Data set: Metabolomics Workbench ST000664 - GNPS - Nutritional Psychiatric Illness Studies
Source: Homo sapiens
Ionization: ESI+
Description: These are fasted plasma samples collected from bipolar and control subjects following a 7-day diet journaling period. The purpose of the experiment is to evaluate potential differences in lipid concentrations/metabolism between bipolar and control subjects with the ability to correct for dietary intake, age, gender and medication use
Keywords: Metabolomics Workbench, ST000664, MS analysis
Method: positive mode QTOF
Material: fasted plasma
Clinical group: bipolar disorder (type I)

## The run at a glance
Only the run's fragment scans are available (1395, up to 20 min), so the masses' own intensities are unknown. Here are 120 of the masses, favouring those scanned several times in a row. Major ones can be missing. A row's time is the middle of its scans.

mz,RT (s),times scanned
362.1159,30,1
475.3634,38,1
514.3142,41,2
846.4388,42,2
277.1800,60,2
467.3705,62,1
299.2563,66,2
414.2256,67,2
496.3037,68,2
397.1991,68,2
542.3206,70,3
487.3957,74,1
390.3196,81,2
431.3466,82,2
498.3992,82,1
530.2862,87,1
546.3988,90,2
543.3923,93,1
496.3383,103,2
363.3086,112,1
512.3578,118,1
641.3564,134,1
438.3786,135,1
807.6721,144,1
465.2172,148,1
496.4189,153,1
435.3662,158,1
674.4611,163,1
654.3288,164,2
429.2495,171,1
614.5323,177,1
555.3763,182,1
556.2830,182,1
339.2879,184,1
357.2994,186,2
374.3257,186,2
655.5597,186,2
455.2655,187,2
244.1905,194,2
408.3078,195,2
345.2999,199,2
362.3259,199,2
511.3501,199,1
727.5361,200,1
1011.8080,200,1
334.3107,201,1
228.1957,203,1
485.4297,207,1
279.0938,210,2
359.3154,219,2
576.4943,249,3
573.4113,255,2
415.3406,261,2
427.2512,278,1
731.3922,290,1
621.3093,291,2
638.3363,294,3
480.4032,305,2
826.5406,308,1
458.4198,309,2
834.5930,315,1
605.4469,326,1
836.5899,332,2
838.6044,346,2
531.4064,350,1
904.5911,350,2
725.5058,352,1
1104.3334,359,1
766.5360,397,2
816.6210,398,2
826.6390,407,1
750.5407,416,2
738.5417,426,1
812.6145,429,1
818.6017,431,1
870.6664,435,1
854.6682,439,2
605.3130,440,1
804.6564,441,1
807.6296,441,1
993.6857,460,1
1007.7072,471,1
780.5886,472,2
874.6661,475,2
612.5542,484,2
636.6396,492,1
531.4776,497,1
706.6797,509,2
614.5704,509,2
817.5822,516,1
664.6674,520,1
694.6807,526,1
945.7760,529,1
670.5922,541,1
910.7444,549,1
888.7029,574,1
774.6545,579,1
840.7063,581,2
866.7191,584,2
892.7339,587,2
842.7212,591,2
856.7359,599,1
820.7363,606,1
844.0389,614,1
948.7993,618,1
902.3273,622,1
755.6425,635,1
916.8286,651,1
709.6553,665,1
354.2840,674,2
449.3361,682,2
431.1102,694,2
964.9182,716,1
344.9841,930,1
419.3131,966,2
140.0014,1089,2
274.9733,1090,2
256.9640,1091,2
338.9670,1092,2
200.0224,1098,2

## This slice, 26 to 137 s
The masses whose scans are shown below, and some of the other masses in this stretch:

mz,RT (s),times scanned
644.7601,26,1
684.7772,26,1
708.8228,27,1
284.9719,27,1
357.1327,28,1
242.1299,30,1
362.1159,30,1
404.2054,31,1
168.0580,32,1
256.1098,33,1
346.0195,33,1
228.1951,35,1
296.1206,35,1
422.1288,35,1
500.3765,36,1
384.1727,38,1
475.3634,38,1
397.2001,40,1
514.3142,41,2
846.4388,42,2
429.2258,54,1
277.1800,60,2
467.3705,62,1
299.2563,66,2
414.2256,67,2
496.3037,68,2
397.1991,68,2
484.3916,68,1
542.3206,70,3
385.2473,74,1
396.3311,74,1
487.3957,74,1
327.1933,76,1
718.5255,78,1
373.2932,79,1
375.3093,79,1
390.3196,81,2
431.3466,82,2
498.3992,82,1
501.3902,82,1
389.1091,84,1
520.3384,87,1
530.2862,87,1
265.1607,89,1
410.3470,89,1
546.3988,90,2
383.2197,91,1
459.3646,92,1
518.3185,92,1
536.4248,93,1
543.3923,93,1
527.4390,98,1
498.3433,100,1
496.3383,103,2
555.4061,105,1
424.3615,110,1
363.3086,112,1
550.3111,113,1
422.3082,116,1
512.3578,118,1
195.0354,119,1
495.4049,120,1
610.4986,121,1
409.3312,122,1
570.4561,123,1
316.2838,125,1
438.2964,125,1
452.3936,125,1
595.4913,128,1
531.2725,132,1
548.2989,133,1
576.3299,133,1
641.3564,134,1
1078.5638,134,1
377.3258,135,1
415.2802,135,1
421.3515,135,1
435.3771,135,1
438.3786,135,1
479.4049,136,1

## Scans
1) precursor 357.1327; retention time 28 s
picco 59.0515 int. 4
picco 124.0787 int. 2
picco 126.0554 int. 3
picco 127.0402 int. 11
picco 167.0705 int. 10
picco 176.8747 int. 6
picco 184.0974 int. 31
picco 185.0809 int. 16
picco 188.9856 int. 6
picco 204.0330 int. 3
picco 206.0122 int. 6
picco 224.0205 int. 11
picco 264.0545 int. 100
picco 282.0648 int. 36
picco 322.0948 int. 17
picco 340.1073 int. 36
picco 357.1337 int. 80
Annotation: Level 2: topiramate | C12H21NO8S | [M+NH4]+ | O1C(C)(C)OC2C3OC(C)(C)OC3COC12COS(N)(=O)=O Isomers are not excluded.
Peaks: 127.0402 C6H7O3+; 167.0705 C9H11O3+; 184.0974 C9H14NO3+; 185.0809 C9H13O4+; 264.0545 C9H14NO6S+; 282.0648 C9H16NO7S+; 322.0948 C12H20NO7S+; 340.1073 C12H22NO8S+; 357.1337 C12H25N2O8S+ precursor

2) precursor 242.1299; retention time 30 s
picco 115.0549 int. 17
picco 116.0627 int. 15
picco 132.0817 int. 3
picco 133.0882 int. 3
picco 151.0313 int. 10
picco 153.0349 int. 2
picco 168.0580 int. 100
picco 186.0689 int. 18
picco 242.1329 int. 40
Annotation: Putatively threo-Dihydrobupropion (C13H20ClNO, [M+H]+): CC(NC(C)(C)C)C(O)c1cccc(Cl)c1.
Peaks: 115.0549 C9H7+; 116.0627 C9H8+•; 132.0817 C9H10N+; 168.0580 C9H11ClN+; 186.0689 C9H13ClNO+ (piece *NC(C)C(O)c1cccc(Cl)c1); 242.1329 C13H21ClNO+ precursor

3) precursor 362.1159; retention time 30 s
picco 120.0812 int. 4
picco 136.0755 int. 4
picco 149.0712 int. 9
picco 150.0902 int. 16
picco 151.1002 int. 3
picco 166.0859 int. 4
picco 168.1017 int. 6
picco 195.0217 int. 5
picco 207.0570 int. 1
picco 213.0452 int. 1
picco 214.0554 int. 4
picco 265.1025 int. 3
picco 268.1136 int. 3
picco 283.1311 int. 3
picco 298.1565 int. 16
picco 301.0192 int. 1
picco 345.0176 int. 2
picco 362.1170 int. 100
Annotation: Omeprazole sulfone, COc1ccc2nc(S(=O)(=O)Cc3ncc(C)c(OC)c3C)[nH]c2c1; C17H19N3O4S, [M+H]+. No standard was run. (p = 0.93).
Peaks: 120.0812 C8H10N+; 136.0755 C8H10NO+ (piece *c1ncc(C)c(OC)c1C); 149.0712 C8H9N2O+ (piece *c1nc2ccc(OC)cc2[nH]1); 151.1002 C9H13NO+•; 166.0859 C9H12NO2+; 168.1017 C9H14NO2+; 195.0217 C8H7N2O2S+; 207.0570 C13H7N2O+; 214.0554 C12H10N2S+•; 265.1025 C13H17N2O2S+; 283.1311 C16H17N3O2+•; 298.1565 C17H20N3O2+; 362.1170 C17H20N3O4S+ precursor
Possible structures for C17H19N3O4S [M+H]+ (probability): Omeprazole sulfone, COc1ccc2nc(S(=O)(=O)Cc3ncc(C)c(OC)c3C)[nH]c2c1, p=0.93; something else, p=0.07

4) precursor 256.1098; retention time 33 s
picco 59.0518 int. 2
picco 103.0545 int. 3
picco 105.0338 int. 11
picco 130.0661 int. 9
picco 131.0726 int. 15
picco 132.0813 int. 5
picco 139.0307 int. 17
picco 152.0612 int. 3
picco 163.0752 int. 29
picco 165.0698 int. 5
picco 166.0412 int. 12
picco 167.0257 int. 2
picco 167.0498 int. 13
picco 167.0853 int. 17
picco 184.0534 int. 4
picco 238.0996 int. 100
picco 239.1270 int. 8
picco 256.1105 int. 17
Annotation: Level 3: C13H18ClNO2 | [M+H]+ | Radafaxine or isomer | c1(C2(O)OCC(C)(C)NC2C)cccc(Cl)c1 Could also be hydroxybupropion (CC(NC(C)(C)CO)C(=O)c1cccc(Cl)c1).
Peaks: 103.0545 C8H7+; 130.0661 C9H8N+; 131.0726 C9H9N+•; 132.0813 C9H10N+; 139.0307 C8H8Cl+; 166.0412 C9H9ClN+; 167.0257 C9H8ClO+; 167.0498 C9H10ClN+•; 184.0534 C9H11ClNO+; 238.0996 C13H17ClNO+; 256.1105 C13H19ClNO2+ precursor

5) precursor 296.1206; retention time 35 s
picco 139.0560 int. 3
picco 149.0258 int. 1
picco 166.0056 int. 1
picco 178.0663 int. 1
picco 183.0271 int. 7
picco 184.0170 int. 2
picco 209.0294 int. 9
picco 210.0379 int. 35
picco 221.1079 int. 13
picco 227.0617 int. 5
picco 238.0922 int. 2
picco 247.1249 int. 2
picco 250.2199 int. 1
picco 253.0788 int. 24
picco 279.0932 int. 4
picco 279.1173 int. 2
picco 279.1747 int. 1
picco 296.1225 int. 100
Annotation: Level 3: C17H17N3S | [M+H]+ | c1ccc2c(c1)N=C(N1CCNCC1)c1ccccc1S2 or isomer.
Peaks: 183.0271 C12H7S+; 209.0294 C13H7NS+•; 210.0379 C13H8NS+; 221.1079 C15H13N2+; 247.1249 C17H15N2+; 253.0788 C15H13N2S+; 296.1225 C17H18N3S+ precursor

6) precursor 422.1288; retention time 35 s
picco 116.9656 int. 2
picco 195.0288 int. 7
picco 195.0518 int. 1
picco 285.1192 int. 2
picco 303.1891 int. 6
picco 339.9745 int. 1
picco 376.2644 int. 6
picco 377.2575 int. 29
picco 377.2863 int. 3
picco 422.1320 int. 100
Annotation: Composition C21H25KN3O2S+; not identified further. This ion alone may not settle the call.

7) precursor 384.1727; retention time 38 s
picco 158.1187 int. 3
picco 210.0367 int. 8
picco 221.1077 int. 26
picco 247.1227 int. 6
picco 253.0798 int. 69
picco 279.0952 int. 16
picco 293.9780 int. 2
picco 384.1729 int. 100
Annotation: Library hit: Quetiapine; C21H25N3O2S; [M+H]+; N1=C(N2CCN(CCOCCO)CC2)c2ccccc2Sc2ccccc21.
Peaks: 158.1187 C8H16NO2+; 210.0367 C13H8NS+ (piece *C1=Nc2ccccc2Sc2ccccc21); 221.1077 C15H13N2+; 247.1227 C17H15N2+; 253.0798 C15H13N2S+; 279.0952 C17H15N2S+; 384.1729 C21H26N3O2S+ precursor

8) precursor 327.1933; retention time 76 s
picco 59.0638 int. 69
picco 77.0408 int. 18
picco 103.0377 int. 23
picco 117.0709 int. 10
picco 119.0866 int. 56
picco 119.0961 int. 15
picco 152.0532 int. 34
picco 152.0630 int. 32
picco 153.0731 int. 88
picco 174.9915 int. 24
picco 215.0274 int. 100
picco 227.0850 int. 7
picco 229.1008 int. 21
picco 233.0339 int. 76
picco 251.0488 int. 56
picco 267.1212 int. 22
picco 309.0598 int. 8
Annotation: Small ions: 119.0866 C9H11+, 117.0709 C9H9+.

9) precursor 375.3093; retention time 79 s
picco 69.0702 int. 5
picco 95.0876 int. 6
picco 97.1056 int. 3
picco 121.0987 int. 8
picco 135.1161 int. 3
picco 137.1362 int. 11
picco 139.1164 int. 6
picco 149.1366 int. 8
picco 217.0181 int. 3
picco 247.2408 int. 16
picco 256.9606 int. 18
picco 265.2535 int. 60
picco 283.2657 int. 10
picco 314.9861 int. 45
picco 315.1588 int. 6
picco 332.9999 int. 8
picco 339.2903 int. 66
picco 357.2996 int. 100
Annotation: Composition C21H43O5+; not identified further. This ion alone may not settle the call. (p = 0.94).
Peaks: 69.0702 C5H9+; 265.2535 C18H33O+; 283.2657 C18H35O2+; 339.2903 C21H39O3+; 357.2996 C21H41O4+

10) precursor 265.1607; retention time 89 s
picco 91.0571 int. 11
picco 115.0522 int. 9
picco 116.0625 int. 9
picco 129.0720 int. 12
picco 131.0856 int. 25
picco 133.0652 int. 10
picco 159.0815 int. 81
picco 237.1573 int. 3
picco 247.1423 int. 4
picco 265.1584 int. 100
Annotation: Small ions: 131.0856 C10H11+. Candidate ion formulas, none certain: C16H25OS+ 0.46.

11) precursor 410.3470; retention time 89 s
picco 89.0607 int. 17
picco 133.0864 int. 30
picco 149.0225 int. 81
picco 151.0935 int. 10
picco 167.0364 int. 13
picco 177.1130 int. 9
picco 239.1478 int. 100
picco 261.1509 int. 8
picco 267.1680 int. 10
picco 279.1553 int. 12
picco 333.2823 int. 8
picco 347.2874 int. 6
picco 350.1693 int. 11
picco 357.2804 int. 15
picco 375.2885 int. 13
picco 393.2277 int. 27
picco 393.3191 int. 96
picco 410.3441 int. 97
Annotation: Small ions: 89.0607 C4H9O2+. Possible markers: 89.0607 (polyethylene glycol unit).

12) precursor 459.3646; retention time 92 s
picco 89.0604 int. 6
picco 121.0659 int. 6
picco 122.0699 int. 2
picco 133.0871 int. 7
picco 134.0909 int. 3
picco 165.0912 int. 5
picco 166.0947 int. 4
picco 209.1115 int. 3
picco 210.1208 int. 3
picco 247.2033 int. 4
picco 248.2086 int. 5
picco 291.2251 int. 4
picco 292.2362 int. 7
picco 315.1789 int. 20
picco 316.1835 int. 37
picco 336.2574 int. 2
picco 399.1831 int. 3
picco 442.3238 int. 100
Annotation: Small ions: 133.0871 C6H13O3+, 121.0659 C8H9O+, 89.0604 C4H9O2+.

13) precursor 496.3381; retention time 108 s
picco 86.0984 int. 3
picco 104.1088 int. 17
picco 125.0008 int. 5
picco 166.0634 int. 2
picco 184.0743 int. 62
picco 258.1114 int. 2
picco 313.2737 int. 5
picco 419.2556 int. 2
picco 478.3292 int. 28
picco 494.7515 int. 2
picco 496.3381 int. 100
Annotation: [M+H]+ of LPC 16:0, C24H50NO7P; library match, given at the level the spectrum supports.
Peaks: 125.0008 C2H6O4P+; 166.0634 C5H13NO3P+; 184.0743 C5H15NO4P+; 313.2737 C19H37O3+; 419.2556 C21H40O6P+; 478.3292 C24H49NO6P+; 496.3381 C24H51NO7P+ precursor

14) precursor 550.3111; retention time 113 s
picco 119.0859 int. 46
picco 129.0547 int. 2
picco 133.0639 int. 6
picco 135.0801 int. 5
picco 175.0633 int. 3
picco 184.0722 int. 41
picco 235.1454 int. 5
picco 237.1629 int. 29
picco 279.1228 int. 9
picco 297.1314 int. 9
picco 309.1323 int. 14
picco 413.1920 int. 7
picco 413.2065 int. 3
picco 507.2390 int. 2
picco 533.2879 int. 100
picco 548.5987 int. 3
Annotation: Mass differences fit NH3 to 533.2879. Small ions: 119.0859 C9H11+. Candidate ion formulas, none certain: C28H44N3O8+ 0.47.

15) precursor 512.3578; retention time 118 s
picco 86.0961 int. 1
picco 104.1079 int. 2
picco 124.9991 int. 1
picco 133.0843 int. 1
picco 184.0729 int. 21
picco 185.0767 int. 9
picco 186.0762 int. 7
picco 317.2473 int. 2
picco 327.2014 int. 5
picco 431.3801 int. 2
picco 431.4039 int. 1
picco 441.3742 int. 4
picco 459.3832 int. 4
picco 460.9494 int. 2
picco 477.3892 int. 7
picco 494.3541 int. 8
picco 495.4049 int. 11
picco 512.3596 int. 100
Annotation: Small ions: 104.1079 C5H14NO+, 86.0961 C5H12N+.

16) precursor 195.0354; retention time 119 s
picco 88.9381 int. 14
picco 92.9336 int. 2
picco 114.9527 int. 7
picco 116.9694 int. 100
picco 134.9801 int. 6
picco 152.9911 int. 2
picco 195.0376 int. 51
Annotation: Likely inorganic or metal-containing ion. (p = 0.80)

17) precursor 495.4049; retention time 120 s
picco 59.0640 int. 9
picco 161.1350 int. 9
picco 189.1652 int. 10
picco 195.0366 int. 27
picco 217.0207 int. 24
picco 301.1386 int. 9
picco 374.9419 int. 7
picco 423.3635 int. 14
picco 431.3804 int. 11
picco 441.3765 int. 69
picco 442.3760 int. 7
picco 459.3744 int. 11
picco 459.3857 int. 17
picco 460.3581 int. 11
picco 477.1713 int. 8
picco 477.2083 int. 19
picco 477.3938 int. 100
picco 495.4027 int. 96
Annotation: Best ion formula, uncertain: C30H55O5+. A better scan would help confirm this. (p = 0.72).
Peaks: 189.1652 C14H21+; 423.3635 C30H47O+; 441.3765 C30H49O2+; 459.3857 C30H51O3+; 477.3938 C30H53O4+; 495.4027 C30H55O5+ precursor

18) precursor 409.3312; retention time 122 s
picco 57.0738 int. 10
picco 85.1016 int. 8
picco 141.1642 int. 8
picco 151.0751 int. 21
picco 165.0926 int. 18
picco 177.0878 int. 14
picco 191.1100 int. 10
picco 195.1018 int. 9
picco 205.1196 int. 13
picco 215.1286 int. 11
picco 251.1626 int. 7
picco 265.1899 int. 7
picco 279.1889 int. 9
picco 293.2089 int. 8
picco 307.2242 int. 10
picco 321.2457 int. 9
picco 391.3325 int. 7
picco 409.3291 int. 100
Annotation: Best ion formula, uncertain: C25H45O4+. A better scan would help confirm this.

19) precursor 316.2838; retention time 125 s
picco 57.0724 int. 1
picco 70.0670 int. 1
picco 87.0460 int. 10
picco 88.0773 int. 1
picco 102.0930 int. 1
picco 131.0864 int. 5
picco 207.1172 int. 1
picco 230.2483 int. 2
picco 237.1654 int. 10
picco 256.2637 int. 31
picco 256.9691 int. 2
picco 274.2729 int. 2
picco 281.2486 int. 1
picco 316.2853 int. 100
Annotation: C18H38NO3+; most likely C18H37NO3 as [M+H]+. No structure assigned. (p = 0.82).
Peaks: 131.0864 C10H11+; 230.2483 C14H32NO+; 256.2637 C16H34NO+; 274.2729 C16H36NO2+; 316.2853 C18H38NO3+ precursor
Possible structures for C18H37NO3 [M+H]+ (probability): 2-[dodecyl(2-hydroxyethyl)amino]ethyl acetate, CCCCCCCCCCCCN(CCO)CCOC(C)=O, p=0.45; something else, p=0.55

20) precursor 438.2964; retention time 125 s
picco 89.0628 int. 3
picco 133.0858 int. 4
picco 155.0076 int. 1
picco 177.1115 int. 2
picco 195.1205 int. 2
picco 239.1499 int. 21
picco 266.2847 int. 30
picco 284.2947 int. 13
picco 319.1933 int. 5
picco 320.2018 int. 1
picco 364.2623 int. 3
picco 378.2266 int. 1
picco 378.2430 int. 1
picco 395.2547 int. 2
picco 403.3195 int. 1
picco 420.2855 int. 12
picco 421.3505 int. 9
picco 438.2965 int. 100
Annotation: Best ion formula, uncertain: C21H45NO6P+. (p = 0.53).
Peaks: 266.2847 C18H36N+; 284.2947 C18H38NO+; 364.2623 C18H39NO4P+; 395.2547 C19H40O6P+; 420.2855 C21H43NO5P+; 438.2965 C21H45NO6P+ precursor

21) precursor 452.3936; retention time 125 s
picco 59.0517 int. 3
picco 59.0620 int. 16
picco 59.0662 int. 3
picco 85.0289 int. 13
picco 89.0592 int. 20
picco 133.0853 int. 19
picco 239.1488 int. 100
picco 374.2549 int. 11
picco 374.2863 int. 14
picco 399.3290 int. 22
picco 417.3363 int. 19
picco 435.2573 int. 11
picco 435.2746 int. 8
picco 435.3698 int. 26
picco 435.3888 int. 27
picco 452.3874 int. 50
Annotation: Best ion formula, uncertain: C24H54NO6+. (p = 0.52).
Peaks: 85.0289 C4H5O2+; 239.1488 C10H23O6+; 435.3698 C24H51O6+
Possible structures for C24H50O6 [M+NH4]+ (probability): CCCCCCCCCCCCCCOCCOCCOCCOCCOCCO, p=0.29; something else, p=0.71

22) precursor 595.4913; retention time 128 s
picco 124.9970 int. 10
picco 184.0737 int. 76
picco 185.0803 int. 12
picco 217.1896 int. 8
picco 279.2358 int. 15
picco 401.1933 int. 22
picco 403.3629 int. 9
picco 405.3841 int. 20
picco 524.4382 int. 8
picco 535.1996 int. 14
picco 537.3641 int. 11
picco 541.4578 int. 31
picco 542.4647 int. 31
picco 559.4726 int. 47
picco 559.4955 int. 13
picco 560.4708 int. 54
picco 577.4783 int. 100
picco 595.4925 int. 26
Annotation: Mass differences fit 2 H2O to 559.4726.

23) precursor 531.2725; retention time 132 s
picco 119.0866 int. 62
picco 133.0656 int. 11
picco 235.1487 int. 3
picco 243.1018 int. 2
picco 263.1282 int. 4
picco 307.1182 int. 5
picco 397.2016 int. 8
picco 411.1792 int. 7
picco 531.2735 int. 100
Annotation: Best ion formula, uncertain: C33H39O6+. This ion alone may not settle the call. (p = 0.88).
Peaks: 119.0866 C9H11+; 133.0656 C9H9O+; 235.1487 C18H19+; 263.1282 C15H19O4+; 307.1182 C16H19O6+; 397.2016 C24H29O5+; 411.1792 C24H27O6+; 531.2735 C33H39O6+ precursor

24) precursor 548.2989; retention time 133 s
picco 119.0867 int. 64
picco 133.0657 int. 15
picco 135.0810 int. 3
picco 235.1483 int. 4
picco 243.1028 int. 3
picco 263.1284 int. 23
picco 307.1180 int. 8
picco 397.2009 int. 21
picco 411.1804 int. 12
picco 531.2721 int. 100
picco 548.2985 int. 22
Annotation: C33H42NO6+; most likely C33H38O6 as [M+NH4]+. No structure assigned. (p = 0.90).
Peaks: 119.0867 C9H11+; 133.0657 C9H9O+; 263.1284 C15H19O4+; 307.1180 C16H19O6+; 397.2009 C24H29O5+; 411.1804 C24H27O6+; 531.2721 C33H39O6+; 548.2985 C33H42NO6+ precursor

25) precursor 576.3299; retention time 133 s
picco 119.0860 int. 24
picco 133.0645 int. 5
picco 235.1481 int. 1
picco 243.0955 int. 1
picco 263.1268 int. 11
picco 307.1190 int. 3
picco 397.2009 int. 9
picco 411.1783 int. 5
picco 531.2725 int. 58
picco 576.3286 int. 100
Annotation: Mass differences fit C2H7N to 531.2725. Small ions: 119.0860 C9H11+. Candidate ion formulas, none certain: C35H46NO6+ 0.21; C28H51NO9P+ 0.13.

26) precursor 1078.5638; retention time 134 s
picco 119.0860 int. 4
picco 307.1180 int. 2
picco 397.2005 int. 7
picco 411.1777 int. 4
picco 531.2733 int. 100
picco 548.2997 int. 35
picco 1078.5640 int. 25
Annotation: Comes out with scan 24, and the two masses fit one molecule, C33H38O6, as [M+NH4]+ there and [2M+NH4]+ here. So this ion is probably C66H80NO12+.

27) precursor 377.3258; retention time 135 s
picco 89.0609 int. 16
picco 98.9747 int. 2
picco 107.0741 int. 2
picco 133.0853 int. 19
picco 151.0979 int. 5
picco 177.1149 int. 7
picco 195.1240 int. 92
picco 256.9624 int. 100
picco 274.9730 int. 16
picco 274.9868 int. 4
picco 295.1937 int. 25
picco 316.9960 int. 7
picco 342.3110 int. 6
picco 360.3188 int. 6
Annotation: Best ion formula, uncertain: C21H45O5+.

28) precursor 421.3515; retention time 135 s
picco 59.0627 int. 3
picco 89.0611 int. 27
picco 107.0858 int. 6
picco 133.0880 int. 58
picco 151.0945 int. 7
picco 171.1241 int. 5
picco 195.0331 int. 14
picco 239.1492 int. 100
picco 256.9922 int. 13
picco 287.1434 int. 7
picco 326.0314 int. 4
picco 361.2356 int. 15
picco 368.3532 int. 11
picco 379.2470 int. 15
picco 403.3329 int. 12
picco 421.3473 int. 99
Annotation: Small ions: 107.0858 C8H11+, 89.0611 C4H9O2+. Possible markers: 89.0611 (polyethylene glycol unit).

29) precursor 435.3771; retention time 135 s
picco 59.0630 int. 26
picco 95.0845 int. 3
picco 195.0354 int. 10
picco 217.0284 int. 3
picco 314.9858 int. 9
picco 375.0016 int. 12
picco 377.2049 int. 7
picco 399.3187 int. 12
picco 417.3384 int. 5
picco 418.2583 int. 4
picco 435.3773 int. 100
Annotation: Composition C23H51N2O5+; not identified further. This ion alone may not settle the call.

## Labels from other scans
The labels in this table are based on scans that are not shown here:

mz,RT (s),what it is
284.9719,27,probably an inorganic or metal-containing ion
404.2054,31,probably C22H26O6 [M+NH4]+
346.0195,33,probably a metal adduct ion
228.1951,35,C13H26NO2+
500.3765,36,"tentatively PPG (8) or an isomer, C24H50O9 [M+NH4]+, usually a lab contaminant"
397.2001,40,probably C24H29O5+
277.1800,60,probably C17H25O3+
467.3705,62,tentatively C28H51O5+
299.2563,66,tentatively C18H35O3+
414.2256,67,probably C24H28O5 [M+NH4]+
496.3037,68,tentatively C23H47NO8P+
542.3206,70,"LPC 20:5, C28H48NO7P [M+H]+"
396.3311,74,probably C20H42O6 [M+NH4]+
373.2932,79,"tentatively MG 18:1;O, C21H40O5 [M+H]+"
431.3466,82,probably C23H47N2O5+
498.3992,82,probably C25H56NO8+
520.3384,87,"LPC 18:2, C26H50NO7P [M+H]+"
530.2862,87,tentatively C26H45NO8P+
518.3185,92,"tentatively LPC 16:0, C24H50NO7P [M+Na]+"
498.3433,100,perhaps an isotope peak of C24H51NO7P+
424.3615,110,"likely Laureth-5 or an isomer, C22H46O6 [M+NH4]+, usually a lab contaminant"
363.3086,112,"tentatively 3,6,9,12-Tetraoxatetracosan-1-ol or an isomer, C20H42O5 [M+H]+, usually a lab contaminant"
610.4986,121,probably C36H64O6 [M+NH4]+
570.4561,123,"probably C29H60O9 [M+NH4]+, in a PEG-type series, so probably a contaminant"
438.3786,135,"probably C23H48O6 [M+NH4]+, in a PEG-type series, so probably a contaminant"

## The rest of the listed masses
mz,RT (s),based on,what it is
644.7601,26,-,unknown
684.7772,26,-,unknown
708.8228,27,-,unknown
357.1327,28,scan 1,"putatively topiramate or an isomer, C12H21NO8S [M+NH4]+"
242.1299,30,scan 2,"putatively threo-Dihydrobupropion, C13H20ClNO [M+H]+"
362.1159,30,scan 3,"Omeprazole sulfone, C17H19N3O4S [M+H]+"
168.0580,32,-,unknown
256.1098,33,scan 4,"tentatively Radafaxine or an isomer, C13H18ClNO2 [M+H]+"
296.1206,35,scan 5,"tentatively c1ccc2c(c1)N=C(N1CCNCC1)c1ccccc1S2 or an isomer, C17H17N3S [M+H]+"
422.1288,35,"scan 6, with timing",probably [M+K]+ of the molecule that gives 384.1727 (putatively Quetiapine)
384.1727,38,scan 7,"putatively Quetiapine, C21H25N3O2S [M+H]+"
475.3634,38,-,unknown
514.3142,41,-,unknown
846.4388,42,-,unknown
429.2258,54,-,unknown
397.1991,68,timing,probably [M+H]+ of the molecule that gives 414.2256 (C24H28O5)
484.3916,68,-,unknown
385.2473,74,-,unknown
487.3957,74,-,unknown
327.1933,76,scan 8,unknown
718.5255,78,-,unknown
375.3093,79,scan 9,probably C21H43O5+
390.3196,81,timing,probably [M+NH4]+ of the molecule that gives 373.2932 (tentatively MG 18:1;O)
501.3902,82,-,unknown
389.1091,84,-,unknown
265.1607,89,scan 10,unknown
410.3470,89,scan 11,unknown
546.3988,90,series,"likely a PEG-type polymer or detergent, one of a series with steps of C2H4O"
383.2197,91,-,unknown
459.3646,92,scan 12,unknown
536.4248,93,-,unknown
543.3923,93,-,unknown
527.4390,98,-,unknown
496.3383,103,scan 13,"putatively LPC 16:0, C24H50NO7P [M+H]+"
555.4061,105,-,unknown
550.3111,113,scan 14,unknown
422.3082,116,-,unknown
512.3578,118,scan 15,unknown
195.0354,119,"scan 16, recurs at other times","probably an inorganic or metal-containing ion (perhaps background, or a peak's tail)"
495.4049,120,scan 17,tentatively C30H55O5+
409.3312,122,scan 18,tentatively C25H45O4+
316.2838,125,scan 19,probably C18H37NO3 [M+H]+
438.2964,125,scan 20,tentatively C21H45NO6P+
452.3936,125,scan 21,"tentatively C24H54NO6+, in a PEG-type series, so probably a contaminant"
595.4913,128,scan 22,unknown
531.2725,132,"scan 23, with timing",probably [M+H]+ of the molecule that gives 548.2989 (C33H38O6)
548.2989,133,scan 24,probably C33H38O6 [M+NH4]+
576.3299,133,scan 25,unknown
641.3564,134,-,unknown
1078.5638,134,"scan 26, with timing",probably [2M+NH4]+ of the molecule that gives 548.2989 (C33H38O6)
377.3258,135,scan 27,tentatively C21H45O5+
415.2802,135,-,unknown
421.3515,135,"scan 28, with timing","probably [M+H]+ of the molecule that gives 438.3786 (C23H48O6), in a PEG-type series, so probably a contaminant"
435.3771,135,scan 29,probably C23H51N2O5+
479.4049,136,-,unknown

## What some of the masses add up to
- At 38 s, 2 masses probably come from one molecule, putatively Quetiapine (C21H25N3O2S): 384.1727 [M+H]+ and 422.1288 [M+K]+.
- At 67 s, 2 masses probably come from one molecule, C24H28O5: 414.2256 [M+NH4]+ and 397.1991 [M+H]+.
- At 79 s, 2 masses probably come from one molecule, tentatively MG 18:1;O (C21H40O5): 373.2932 [M+H]+ and 390.3196 [M+NH4]+.
- At 133 s, 3 masses probably come from one molecule, C33H38O6: 548.2989 [M+NH4]+, 531.2725 [M+H]+ and 1078.5638 [2M+NH4]+.
- At 135 s, 2 masses probably come from one molecule, C23H48O6, in a PEG-type series, so probably a contaminant: 438.3786 [M+NH4]+ and 421.3515 [M+H]+.